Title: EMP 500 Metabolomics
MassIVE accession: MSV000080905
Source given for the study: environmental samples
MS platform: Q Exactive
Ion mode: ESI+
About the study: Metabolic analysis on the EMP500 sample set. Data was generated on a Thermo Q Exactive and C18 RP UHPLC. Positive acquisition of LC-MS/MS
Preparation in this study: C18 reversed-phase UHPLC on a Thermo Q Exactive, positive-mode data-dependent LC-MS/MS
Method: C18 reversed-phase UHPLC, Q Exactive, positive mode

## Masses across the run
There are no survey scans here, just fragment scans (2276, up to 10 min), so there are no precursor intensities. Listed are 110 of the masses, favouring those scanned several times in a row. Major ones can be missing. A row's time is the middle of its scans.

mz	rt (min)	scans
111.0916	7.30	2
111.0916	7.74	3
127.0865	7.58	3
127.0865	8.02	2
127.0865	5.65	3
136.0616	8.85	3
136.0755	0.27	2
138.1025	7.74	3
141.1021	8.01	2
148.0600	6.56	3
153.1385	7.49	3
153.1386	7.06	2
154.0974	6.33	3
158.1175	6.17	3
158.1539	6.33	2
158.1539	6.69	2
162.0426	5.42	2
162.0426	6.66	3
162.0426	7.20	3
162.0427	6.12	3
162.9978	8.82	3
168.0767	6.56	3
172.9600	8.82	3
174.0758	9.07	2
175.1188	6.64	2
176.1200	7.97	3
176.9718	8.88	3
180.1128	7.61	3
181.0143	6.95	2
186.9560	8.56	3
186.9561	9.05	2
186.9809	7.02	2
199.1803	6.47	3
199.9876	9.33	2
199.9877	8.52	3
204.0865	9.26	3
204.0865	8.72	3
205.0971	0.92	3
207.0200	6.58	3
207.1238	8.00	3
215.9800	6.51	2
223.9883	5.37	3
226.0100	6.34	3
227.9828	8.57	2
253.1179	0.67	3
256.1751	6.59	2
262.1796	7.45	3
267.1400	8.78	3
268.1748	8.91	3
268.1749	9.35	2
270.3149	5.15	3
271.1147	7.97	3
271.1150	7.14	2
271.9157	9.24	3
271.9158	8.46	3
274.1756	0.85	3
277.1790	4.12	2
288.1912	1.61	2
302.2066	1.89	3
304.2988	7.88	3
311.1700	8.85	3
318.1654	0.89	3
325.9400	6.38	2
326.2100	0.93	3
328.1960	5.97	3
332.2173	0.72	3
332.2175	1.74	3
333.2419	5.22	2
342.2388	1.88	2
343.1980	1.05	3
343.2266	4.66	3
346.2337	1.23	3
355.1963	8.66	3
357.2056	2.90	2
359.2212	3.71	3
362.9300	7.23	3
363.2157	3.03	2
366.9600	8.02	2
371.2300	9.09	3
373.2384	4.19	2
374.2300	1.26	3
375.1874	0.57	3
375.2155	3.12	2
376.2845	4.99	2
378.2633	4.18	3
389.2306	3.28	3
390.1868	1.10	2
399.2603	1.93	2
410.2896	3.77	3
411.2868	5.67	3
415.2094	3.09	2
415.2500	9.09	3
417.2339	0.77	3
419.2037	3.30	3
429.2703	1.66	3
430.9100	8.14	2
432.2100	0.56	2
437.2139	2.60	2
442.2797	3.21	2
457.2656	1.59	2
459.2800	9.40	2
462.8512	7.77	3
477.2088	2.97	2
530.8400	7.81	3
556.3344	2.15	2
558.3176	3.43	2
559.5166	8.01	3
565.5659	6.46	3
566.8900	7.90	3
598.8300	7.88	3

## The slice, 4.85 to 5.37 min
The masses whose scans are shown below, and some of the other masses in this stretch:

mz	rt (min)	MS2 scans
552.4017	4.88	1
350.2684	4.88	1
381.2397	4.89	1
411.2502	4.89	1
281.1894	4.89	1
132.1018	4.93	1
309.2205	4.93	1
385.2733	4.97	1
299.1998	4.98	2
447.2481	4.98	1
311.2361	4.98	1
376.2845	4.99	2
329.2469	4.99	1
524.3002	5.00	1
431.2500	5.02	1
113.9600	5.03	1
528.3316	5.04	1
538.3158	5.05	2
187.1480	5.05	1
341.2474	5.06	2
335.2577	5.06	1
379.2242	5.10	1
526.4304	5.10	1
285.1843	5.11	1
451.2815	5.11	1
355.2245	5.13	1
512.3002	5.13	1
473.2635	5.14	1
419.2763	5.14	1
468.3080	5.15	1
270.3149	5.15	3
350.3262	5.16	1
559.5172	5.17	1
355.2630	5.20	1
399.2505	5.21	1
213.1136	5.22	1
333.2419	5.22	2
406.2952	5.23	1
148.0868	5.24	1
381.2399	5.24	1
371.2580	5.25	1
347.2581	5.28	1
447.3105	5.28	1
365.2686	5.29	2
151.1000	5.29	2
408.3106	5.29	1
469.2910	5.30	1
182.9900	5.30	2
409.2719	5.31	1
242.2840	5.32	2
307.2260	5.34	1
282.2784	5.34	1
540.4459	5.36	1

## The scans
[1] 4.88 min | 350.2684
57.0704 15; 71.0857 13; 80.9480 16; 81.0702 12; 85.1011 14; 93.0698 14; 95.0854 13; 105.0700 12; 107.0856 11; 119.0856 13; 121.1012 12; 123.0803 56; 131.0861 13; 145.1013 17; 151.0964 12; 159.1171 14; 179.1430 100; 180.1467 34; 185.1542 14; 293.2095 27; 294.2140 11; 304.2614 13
Small ions: 159.1171 C12H15+, 145.1013 C11H13+, 131.0861 C10H11+, 123.0803 C8H11O+, 121.1012 C9H13+, 119.0856 C9H11+, 107.0856 C8H11+, 105.0700 C8H9+, 95.0854 C7H11+, 93.0698 C7H9+, 85.1011 C6H13+, 81.0702 C6H9+, 71.0857 C5H11+, 57.0704 C4H9+.

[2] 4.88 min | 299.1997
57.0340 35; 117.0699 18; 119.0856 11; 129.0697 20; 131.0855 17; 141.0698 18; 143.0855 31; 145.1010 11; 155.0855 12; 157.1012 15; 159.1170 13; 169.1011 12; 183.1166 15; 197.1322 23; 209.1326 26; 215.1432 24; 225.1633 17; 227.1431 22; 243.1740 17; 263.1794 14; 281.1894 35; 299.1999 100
Composition C20H27O2+; not identified further.
Assigned peaks:
- 299.1999 = C20H27O2+ (precursor)
- 281.1894 = C20H25O+ (H2O lost)
- 263.1794 = C20H23+ (2 H2O lost)
- 243.1740 = C17H23O+ (C3H4O lost)
- 227.1431 = C16H19O+ (C4H8O lost)
- 225.1633 = C17H21+ (C3H6O2 lost)
- 215.1432 = C15H19O+ (C5H8O lost)
- 209.1326 = C16H17+ (C4H10O2 lost)
- 197.1322 = C15H17+
- 183.1166 = C14H15+
- 169.1011 = C13H13+
- 159.1170 = C12H15+
- 157.1012 = C12H13+
- 155.0855 = C12H11+
- 145.1010 = C11H13+
- 143.0855 = C11H11+
- 141.0698 = C11H9+
- 131.0855 = C10H11+
- 129.0697 = C10H9+
- 119.0856 = C9H11+
- 117.0699 = C9H9+
- 57.0340 = C3H5O+

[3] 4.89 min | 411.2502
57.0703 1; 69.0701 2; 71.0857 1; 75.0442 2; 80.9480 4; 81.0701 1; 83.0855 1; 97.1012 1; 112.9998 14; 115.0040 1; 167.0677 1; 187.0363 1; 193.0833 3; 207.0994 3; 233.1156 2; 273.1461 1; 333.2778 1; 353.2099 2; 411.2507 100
Tentative composition C24H36NaO4+.
Assigned peaks:
- 411.2507 = C24H36NaO4+ (precursor)
- 273.1461 = C15H22NaO3+
- 233.1156 = C12H18NaO3+
- 207.0994 = C10H16NaO3+
- 193.0833 = C9H14NaO3+
- 187.0363 = C9H8NaO3+
- 167.0677 = C7H12NaO3+
- 97.1012 = C7H13+
- 83.0855 = C6H11+
- 81.0701 = C6H9+
- 75.0442 = C3H7O2+
- 71.0857 = C5H11+
- 69.0701 = C5H9+
- 57.0703 = C4H9+

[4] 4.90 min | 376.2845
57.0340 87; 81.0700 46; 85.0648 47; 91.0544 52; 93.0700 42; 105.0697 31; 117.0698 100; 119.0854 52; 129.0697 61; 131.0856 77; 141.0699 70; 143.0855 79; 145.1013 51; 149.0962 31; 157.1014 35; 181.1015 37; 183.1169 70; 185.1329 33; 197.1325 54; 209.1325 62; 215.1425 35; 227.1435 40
Composition C23H38NO3+; not identified further.
Assigned peaks:
- 215.1425 = C15H19O+
- 197.1325 = C15H17+
- 185.1329 = C14H17+
- 183.1169 = C14H15+
- 181.1015 = C14H13+
- 157.1014 = C12H13+
- 149.0962 = C10H13O+
- 145.1013 = C11H13+
- 143.0855 = C11H11+
- 141.0699 = C11H9+
- 131.0856 = C10H11+
- 129.0697 = C10H9+
- 119.0854 = C9H11+
- 117.0698 = C9H9+
- 105.0697 = C8H9+
- 93.0700 = C7H9+
- 91.0544 = C7H7+
- 85.0648 = C5H9O+
- 81.0700 = C6H9+
- 57.0340 = C3H5O+

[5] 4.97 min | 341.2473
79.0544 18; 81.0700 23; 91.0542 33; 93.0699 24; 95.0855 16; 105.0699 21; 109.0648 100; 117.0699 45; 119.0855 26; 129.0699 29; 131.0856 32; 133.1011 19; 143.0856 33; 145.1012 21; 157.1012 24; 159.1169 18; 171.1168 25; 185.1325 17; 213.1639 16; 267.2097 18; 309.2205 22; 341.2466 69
Tentatively the lipid FA 22:6;O methyl ester (C23H34O3, [M+H-H2O]+).
Assigned peaks:
- 341.2466 = C23H33O2+ (precursor)
- 309.2205 = C22H29O+ (CH4O lost)
- 267.2097 = C20H27+ (C3H6O2 lost)
- 213.1639 = C16H21+
- 185.1325 = C14H17+
- 171.1168 = C13H15+
- 159.1169 = C12H15+
- 157.1012 = C12H13+
- 145.1012 = C11H13+
- 143.0856 = C11H11+
- 133.1011 = C10H13+
- 131.0856 = C10H11+
- 129.0699 = C10H9+
- 119.0855 = C9H11+
- 117.0699 = C9H9+
- 109.0648 = C7H9O+
- 105.0699 = C8H9+
- 95.0855 = C7H11+
- 93.0699 = C7H9+
- 91.0542 = C7H7+
- 81.0700 = C6H9+
- 79.0544 = C6H7+

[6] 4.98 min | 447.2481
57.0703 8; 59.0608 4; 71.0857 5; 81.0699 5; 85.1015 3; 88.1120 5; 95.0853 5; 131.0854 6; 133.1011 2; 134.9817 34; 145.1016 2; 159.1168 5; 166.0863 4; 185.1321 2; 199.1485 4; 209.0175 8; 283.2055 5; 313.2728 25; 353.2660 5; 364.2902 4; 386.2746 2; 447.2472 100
Tentatively CCCCCCCCCCCCCCCC(=O)OCC(O)COP(=O)(O)OC or a related isomer (C20H41O7P, [M+Na]+). Class: Glycerophospholipids. Another ion of the same compound would help confirm this.
Assigned peaks:
- 447.2472 = C20H41NaO7P+ (precursor)
- 353.2660 = C19H38NaO4+ (CH3O3P lost)
- 313.2728 = C19H37O3+
- 209.0175 = C4H11NaO6P+
- 199.1485 = C15H19+
- 185.1321 = C14H17+
- 159.1168 = C12H15+
- 145.1016 = C11H13+
- 134.9817 = CH5NaO4P+
- 133.1011 = C10H13+
- 131.0854 = C10H11+
- 95.0853 = C7H11+
- 85.1015 = C6H13+
- 81.0699 = C6H9+
- 71.0857 = C5H11+
- 57.0703 = C4H9+

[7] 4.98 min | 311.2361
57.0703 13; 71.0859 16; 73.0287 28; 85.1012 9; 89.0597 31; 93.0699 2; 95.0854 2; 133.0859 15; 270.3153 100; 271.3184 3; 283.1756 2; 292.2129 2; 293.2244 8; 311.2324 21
Tentative composition C22H31O+. This scan alone may not settle the call. Much of the strong signal is not assigned to this ion.

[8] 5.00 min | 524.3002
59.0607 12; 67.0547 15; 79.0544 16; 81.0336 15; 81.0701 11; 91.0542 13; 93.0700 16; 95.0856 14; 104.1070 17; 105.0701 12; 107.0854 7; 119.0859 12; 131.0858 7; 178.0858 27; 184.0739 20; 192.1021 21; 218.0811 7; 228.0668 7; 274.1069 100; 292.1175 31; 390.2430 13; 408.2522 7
Tentative composition C31H42NO6+.
Assigned peaks:
- 408.2522 = C26H34NO3+
- 390.2430 = C26H32NO2+
- 292.1175 = C15H18NO5+
- 274.1069 = C15H16NO4+
- 218.0811 = C12H12NO3+
- 192.1021 = C11H14NO2+
- 178.0858 = C10H12NO2+
- 131.0858 = C10H11+
- 119.0859 = C9H11+
- 107.0854 = C8H11+
- 105.0701 = C8H9+
- 104.1070 = C5H14NO+
- 95.0856 = C7H11+
- 93.0700 = C7H9+
- 91.0542 = C7H7+
- 81.0701 = C6H9+
- 81.0336 = C5H5O+
- 79.0544 = C6H7+
- 67.0547 = C5H7+

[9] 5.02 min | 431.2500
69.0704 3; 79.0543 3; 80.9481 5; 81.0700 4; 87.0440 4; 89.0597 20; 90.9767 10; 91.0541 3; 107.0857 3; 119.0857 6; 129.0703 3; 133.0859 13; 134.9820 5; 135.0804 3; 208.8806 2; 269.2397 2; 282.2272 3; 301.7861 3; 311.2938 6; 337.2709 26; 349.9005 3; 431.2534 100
Small ions: 135.0804 C9H11O+, 133.0859 C6H13O3+, 129.0703 C10H9+, 119.0857 C9H11+, 107.0857 C8H11+, 91.0541 C7H7+, 89.0597 C4H9O2+, 87.0440 C4H7O2+, 81.0700 C6H9+, 79.0543 C6H7+, 69.0704 C5H9+. Possible markers: 133.0859 (polyethylene glycol unit), 89.0597 (polyethylene glycol unit).

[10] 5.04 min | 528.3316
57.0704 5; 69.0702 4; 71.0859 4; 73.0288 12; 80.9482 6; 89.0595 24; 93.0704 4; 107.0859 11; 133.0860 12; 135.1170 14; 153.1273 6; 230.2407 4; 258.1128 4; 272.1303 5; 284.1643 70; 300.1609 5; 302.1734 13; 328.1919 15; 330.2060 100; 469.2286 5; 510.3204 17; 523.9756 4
Tentative composition C31H46NO6+.
Assigned peaks:
- 510.3204 = C31H44NO5+ (H2O lost)
- 330.2060 = C20H28NO3+
- 328.1919 = C20H26NO3+
- 284.1643 = C18H22NO2+
- 153.1273 = C10H17O+
- 135.1170 = C10H15+
- 107.0859 = C8H11+
- 73.0288 = C3H5O2+
- 71.0859 = C5H11+
- 69.0702 = C5H9+
- 57.0704 = C4H9+

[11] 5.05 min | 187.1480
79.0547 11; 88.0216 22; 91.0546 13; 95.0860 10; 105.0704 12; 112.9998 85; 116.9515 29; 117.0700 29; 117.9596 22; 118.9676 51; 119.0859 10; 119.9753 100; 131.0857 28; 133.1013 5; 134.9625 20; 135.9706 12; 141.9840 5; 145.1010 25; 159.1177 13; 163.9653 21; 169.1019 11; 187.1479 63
Tentative composition C14H19+. Much of the strong signal is not assigned to this ion.

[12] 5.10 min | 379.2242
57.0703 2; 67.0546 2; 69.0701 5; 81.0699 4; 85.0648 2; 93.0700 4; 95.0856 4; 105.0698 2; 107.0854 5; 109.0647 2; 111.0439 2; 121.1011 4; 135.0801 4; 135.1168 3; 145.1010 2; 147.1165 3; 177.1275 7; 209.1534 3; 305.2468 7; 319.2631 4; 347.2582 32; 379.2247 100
Small ions: 147.1165 C11H15+, 145.1010 C11H13+, 135.1168 C10H15+, 121.1011 C9H13+, 111.0439 C6H7O2+, 109.0647 C7H9O+, 107.0854 C8H11+, 105.0698 C8H9+, 95.0856 C7H11+, 93.0700 C7H9+, 85.0648 C5H9O+, 81.0699 C6H9+, 69.0701 C5H9+, 67.0546 C5H7+, 57.0703 C4H9+.

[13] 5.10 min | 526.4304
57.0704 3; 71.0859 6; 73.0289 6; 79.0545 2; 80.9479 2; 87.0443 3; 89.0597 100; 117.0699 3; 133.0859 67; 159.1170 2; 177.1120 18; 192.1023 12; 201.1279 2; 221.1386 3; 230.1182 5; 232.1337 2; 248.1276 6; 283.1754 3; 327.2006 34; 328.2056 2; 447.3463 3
Likely formula C27H56O8 ([M+NH4]+, ion C27H60NO8+). Class: Organooxygen compounds.
Assigned peaks:
- 327.2006 = C14H31O8+
- 192.1023 = C11H14NO2+
- 73.0289 = C3H5O2+
- 71.0859 = C5H11+
Ranked candidates for C27H56O8 [M+NH4]+:
- 0.19 CCCCCCCCCCCCCOCCOCCOCCOCCOCCOCCOCCO
- 0.10 CCCCCCCCCCCC(C)OCCOCCOCCOCCOCCOCCOCCO (in silico)
- 0.71 none of these

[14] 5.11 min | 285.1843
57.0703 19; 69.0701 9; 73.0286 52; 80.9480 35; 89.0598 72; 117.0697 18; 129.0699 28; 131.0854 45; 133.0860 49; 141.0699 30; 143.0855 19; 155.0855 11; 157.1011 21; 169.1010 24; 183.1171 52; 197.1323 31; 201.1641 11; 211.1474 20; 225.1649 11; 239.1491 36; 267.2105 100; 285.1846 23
Tentative composition C19H25O2+.
Assigned peaks:
- 285.1846 = C19H25O2+ (precursor)
- 211.1474 = C16H19+ (C3H6O2 lost)
- 201.1641 = C15H21+ (C4H4O2 lost)
- 197.1323 = C15H17+ (C4H8O2 lost)
- 183.1171 = C14H15+
- 169.1010 = C13H13+
- 157.1011 = C12H13+
- 155.0855 = C12H11+
- 143.0855 = C11H11+
- 141.0699 = C11H9+
- 131.0854 = C10H11+
- 129.0699 = C10H9+
- 117.0697 = C9H9+
- 73.0286 = C3H5O2+
- 69.0701 = C5H9+
- 57.0703 = C4H9+
Ranked candidates for C19H24O2 [M+H]+:
- 0.06 COC(=O)C1CC2CC1C1C3CC(C4C5C=CC(C5)C34)C21
- 0.04 Cc1ccc2c(c1)CCC1C2CCC2(C)OC(=O)CCC12
- 0.90 none of these

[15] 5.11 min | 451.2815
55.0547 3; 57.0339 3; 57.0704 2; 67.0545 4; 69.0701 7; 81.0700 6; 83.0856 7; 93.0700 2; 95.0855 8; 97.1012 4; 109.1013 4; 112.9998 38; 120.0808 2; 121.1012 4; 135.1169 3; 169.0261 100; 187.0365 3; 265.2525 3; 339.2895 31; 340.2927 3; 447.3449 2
Tentatively CCCCCCCCC=CCCCCCCCC(=O)OCC(O)COP(=O)(O)OC or a related isomer (C22H43O7P, [M+H]+). Class: Glycerophospholipids.
Assigned peaks:
- 339.2895 = C21H39O3+
- 169.0261 = C4H10O5P+
- 112.9998 = CH6O4P+
- 97.1012 = C7H13+
- 95.0855 = C7H11+
- 83.0856 = C6H11+
- 81.0700 = C6H9+
- 69.0701 = C5H9+
- 67.0545 = C5H7+

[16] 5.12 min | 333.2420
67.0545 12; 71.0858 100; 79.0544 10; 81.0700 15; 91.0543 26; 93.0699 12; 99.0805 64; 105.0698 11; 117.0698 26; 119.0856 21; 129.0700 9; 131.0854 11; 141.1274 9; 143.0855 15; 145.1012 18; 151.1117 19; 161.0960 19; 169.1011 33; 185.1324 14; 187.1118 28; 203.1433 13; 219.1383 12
Composition C21H33O3+; not identified further.
Assigned peaks:
- 219.1383 = C14H19O2+
- 203.1433 = C14H19O+
- 187.1118 = C13H15O+
- 185.1324 = C14H17+
- 169.1011 = C13H13+
- 161.0960 = C11H13O+
- 151.1117 = C10H15O+
- 145.1012 = C11H13+
- 143.0855 = C11H11+
- 141.1274 = C9H17O+
- 131.0854 = C10H11+
- 129.0700 = C10H9+
- 119.0856 = C9H11+
- 117.0698 = C9H9+
- 105.0698 = C8H9+
- 99.0805 = C6H11O+
- 93.0699 = C7H9+
- 91.0543 = C7H7+
- 81.0700 = C6H9+
- 79.0544 = C6H7+
- 71.0858 = C5H11+
- 67.0545 = C5H7+

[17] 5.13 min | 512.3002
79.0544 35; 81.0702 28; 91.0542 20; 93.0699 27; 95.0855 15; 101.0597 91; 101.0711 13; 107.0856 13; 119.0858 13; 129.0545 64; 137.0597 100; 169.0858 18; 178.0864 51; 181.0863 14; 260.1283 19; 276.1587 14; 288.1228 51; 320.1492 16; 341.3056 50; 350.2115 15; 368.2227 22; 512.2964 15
Tentative composition C30H42NO6+.
Assigned peaks:
- 512.2964 = C30H42NO6+ (precursor)
- 368.2227 = C23H30NO3+
- 350.2115 = C23H28NO2+
- 320.1492 = C17H22NO5+
- 288.1228 = C16H18NO4+
- 276.1587 = C16H22NO3+
- 260.1283 = C15H18NO3+
- 181.0863 = C10H13O3+
- 178.0864 = C10H12NO2+
- 169.0858 = C9H13O3+
- 137.0597 = C8H9O2+
- 129.0545 = C6H9O3+
- 119.0858 = C9H11+
- 107.0856 = C8H11+
- 101.0597 = C5H9O2+
- 95.0855 = C7H11+
- 93.0699 = C7H9+
- 91.0542 = C7H7+
- 81.0702 = C6H9+
- 79.0544 = C6H7+

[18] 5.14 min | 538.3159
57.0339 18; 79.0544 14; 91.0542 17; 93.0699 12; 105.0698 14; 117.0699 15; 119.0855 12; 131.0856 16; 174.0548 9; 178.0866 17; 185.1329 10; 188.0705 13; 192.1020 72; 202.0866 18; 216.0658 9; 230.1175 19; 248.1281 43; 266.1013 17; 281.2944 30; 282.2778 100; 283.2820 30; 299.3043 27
Small ions: 131.0856 C10H11+, 119.0855 C9H11+, 117.0699 C9H9+, 105.0698 C8H9+, 93.0699 C7H9+, 91.0542 C7H7+, 79.0544 C6H7+, 57.0339 C3H5O+. Possible markers: 91.0542 (benzyl or tropylium).

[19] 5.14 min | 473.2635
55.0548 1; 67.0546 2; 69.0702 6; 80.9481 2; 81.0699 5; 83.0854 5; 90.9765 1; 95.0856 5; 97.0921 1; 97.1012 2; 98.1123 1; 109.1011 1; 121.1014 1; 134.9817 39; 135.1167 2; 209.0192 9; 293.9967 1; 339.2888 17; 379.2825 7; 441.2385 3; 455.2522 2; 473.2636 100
Comes out with scan 15, and together they fit one molecule, C22H43O7P, as [M+H]+ there and [M+Na]+ here. Tentatively CCCCCCCCC=CCCCCCCCC(=O)OCC(O)COP(=O)(O)OC or a related isomer (C22H43O7P, [M+Na]+). Class: Glycerophospholipids.
Assigned peaks:
- 473.2636 = C22H43NaO7P+ (precursor)
- 455.2522 = C22H41NaO6P+ (H2O lost)
- 441.2385 = C21H39NaO6P+ (CH4O lost)
- 379.2825 = C21H40NaO4+ (CH3O3P lost)
- 339.2888 = C21H39O3+
- 209.0192 = C4H11NaO6P+
- 135.1167 = C10H15+
- 134.9817 = CH5NaO4P+
- 95.0856 = C7H11+
- 83.0854 = C6H11+
- 81.0699 = C6H9+
- 69.0702 = C5H9+
- 67.0546 = C5H7+

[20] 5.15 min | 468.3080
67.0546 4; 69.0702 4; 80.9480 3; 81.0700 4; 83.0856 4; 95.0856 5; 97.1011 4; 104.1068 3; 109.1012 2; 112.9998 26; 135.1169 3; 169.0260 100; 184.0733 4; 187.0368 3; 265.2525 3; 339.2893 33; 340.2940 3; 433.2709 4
Comes out with scan 15, and the two masses fit one molecule, C22H43O7P, as [M+H]+ there and [M+NH4]+ here. The ion is then C22H47NO7P+.
Assigned peaks:
- 339.2893 = C21H39O3+
- 169.0260 = C4H10O5P+
- 112.9998 = CH6O4P+
- 97.1011 = C7H13+
- 95.0856 = C7H11+
- 69.0702 = C5H9+
Ranked candidates for C22H43O7P [M+NH4]+:
- 0.46 CCCCCCCCC=CCCCCCCCC(=O)OCC(O)COP(=O)(O)OC
- 0.10 CCCCCCCCC=CCCCCCCCC(=O)OC(CO)COP(=O)(O)OC
- 0.44 none of these

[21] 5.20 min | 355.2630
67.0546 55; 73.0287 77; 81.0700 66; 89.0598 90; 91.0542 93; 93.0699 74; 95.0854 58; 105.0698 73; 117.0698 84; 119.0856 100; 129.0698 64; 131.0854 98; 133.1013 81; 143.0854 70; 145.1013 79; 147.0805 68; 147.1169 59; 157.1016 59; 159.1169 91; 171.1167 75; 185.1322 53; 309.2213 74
Composition C24H35O2+; not identified further.
Assigned peaks:
- 309.2213 = C22H29O+ (C2H6O lost)
- 185.1322 = C14H17+
- 171.1167 = C13H15+
- 159.1169 = C12H15+
- 157.1016 = C12H13+
- 147.1169 = C11H15+
- 147.0805 = C10H11O+
- 145.1013 = C11H13+
- 143.0854 = C11H11+
- 133.1013 = C10H13+
- 131.0854 = C10H11+
- 129.0698 = C10H9+
- 119.0856 = C9H11+
- 117.0698 = C9H9+
- 105.0698 = C8H9+
- 95.0854 = C7H11+
- 93.0699 = C7H9+
- 91.0542 = C7H7+
- 81.0700 = C6H9+
- 73.0287 = C3H5O2+
- 67.0546 = C5H7+

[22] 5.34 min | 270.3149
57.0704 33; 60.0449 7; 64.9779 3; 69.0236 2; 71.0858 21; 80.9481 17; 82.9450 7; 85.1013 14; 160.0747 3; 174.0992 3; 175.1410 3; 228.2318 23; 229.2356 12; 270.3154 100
Composition C18H40N+; not identified further.
Assigned peaks:
- 270.3154 = C18H40N+ (precursor)
- 85.1013 = C6H13+
- 71.0858 = C5H11+
- 57.0704 = C4H9+

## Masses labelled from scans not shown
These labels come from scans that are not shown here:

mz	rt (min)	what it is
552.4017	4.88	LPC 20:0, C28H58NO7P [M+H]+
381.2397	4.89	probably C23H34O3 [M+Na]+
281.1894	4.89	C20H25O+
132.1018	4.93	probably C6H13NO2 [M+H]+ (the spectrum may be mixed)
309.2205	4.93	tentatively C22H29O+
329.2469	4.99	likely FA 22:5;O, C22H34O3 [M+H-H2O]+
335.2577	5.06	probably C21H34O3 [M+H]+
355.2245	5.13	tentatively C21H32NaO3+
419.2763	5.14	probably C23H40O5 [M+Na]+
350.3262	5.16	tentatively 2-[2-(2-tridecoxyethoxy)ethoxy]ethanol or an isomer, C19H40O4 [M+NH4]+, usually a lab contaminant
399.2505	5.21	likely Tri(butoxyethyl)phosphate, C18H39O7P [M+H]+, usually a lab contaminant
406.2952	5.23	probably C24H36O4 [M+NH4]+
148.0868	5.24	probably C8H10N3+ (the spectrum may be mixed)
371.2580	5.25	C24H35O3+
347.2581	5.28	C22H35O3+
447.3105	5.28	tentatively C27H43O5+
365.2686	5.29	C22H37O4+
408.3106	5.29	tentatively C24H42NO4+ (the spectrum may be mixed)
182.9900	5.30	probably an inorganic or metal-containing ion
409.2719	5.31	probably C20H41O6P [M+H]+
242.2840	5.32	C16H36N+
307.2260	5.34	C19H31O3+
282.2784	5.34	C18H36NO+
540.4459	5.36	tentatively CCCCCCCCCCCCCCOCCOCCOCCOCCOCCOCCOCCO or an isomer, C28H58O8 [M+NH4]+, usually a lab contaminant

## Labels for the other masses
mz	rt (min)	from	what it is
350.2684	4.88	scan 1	unknown
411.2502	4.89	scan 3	tentatively C24H36NaO4+
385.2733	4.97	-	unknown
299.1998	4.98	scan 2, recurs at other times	C20H27O2+ (perhaps background, or a peak's tail)
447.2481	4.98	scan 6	tentatively CCCCCCCCCCCCCCCC(=O)OCC(O)COP(=O)(O)OC or an isomer, C20H41O7P [M+Na]+
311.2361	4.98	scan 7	tentatively C22H31O+ (the spectrum may be mixed)
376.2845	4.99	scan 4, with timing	probably [M+NH4]+ of the molecule that gives 341.2474 (tentatively FA 22:6;O methyl ester)
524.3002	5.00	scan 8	tentatively C31H42NO6+
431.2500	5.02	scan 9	unknown
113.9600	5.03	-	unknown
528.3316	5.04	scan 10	tentatively C31H46NO6+
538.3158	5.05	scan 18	unknown
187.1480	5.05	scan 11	tentatively C14H19+ (the spectrum may be mixed)
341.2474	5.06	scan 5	tentatively FA 22:6;O methyl ester, C23H34O3 [M+H-H2O]+
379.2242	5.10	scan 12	unknown
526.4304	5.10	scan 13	probably C27H56O8 [M+NH4]+
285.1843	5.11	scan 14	tentatively C19H25O2+
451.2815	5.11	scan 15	tentatively CCCCCCCCC=CCCCCCCCC(=O)OCC(O)COP(=O)(O)OC or an isomer, C22H43O7P [M+H]+
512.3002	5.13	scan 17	tentatively C30H42NO6+
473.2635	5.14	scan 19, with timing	probably [M+Na]+ of the molecule that gives 451.2815 (tentatively CCCCCCCCC=CCCCCCCCC(=O)OCC(O)COP(=O)(O)OC or an isomer)
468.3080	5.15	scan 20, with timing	probably [M+NH4]+ of the molecule that gives 451.2815 (tentatively CCCCCCCCC=CCCCCCCCC(=O)OCC(O)COP(=O)(O)OC or an isomer)
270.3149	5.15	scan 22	C18H40N+
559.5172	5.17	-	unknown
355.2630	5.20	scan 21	C24H35O2+
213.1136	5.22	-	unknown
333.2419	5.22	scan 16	C21H33O3+
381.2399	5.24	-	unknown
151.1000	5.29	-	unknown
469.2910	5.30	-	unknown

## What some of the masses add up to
- At 5.06 min, 2 masses probably come from one molecule, tentatively FA 22:6;O methyl ester (C23H34O3): 341.2474 [M+H-H2O]+ and 376.2845 [M+NH4]+.
- At 5.11 min, 3 masses probably come from one molecule, tentatively CCCCCCCCC=CCCCCCCCC(=O)OCC(O)COP(=O)(O)OC or an isomer (C22H43O7P): 451.2815 [M+H]+, 473.2635 [M+Na]+ and 468.3080 [M+NH4]+.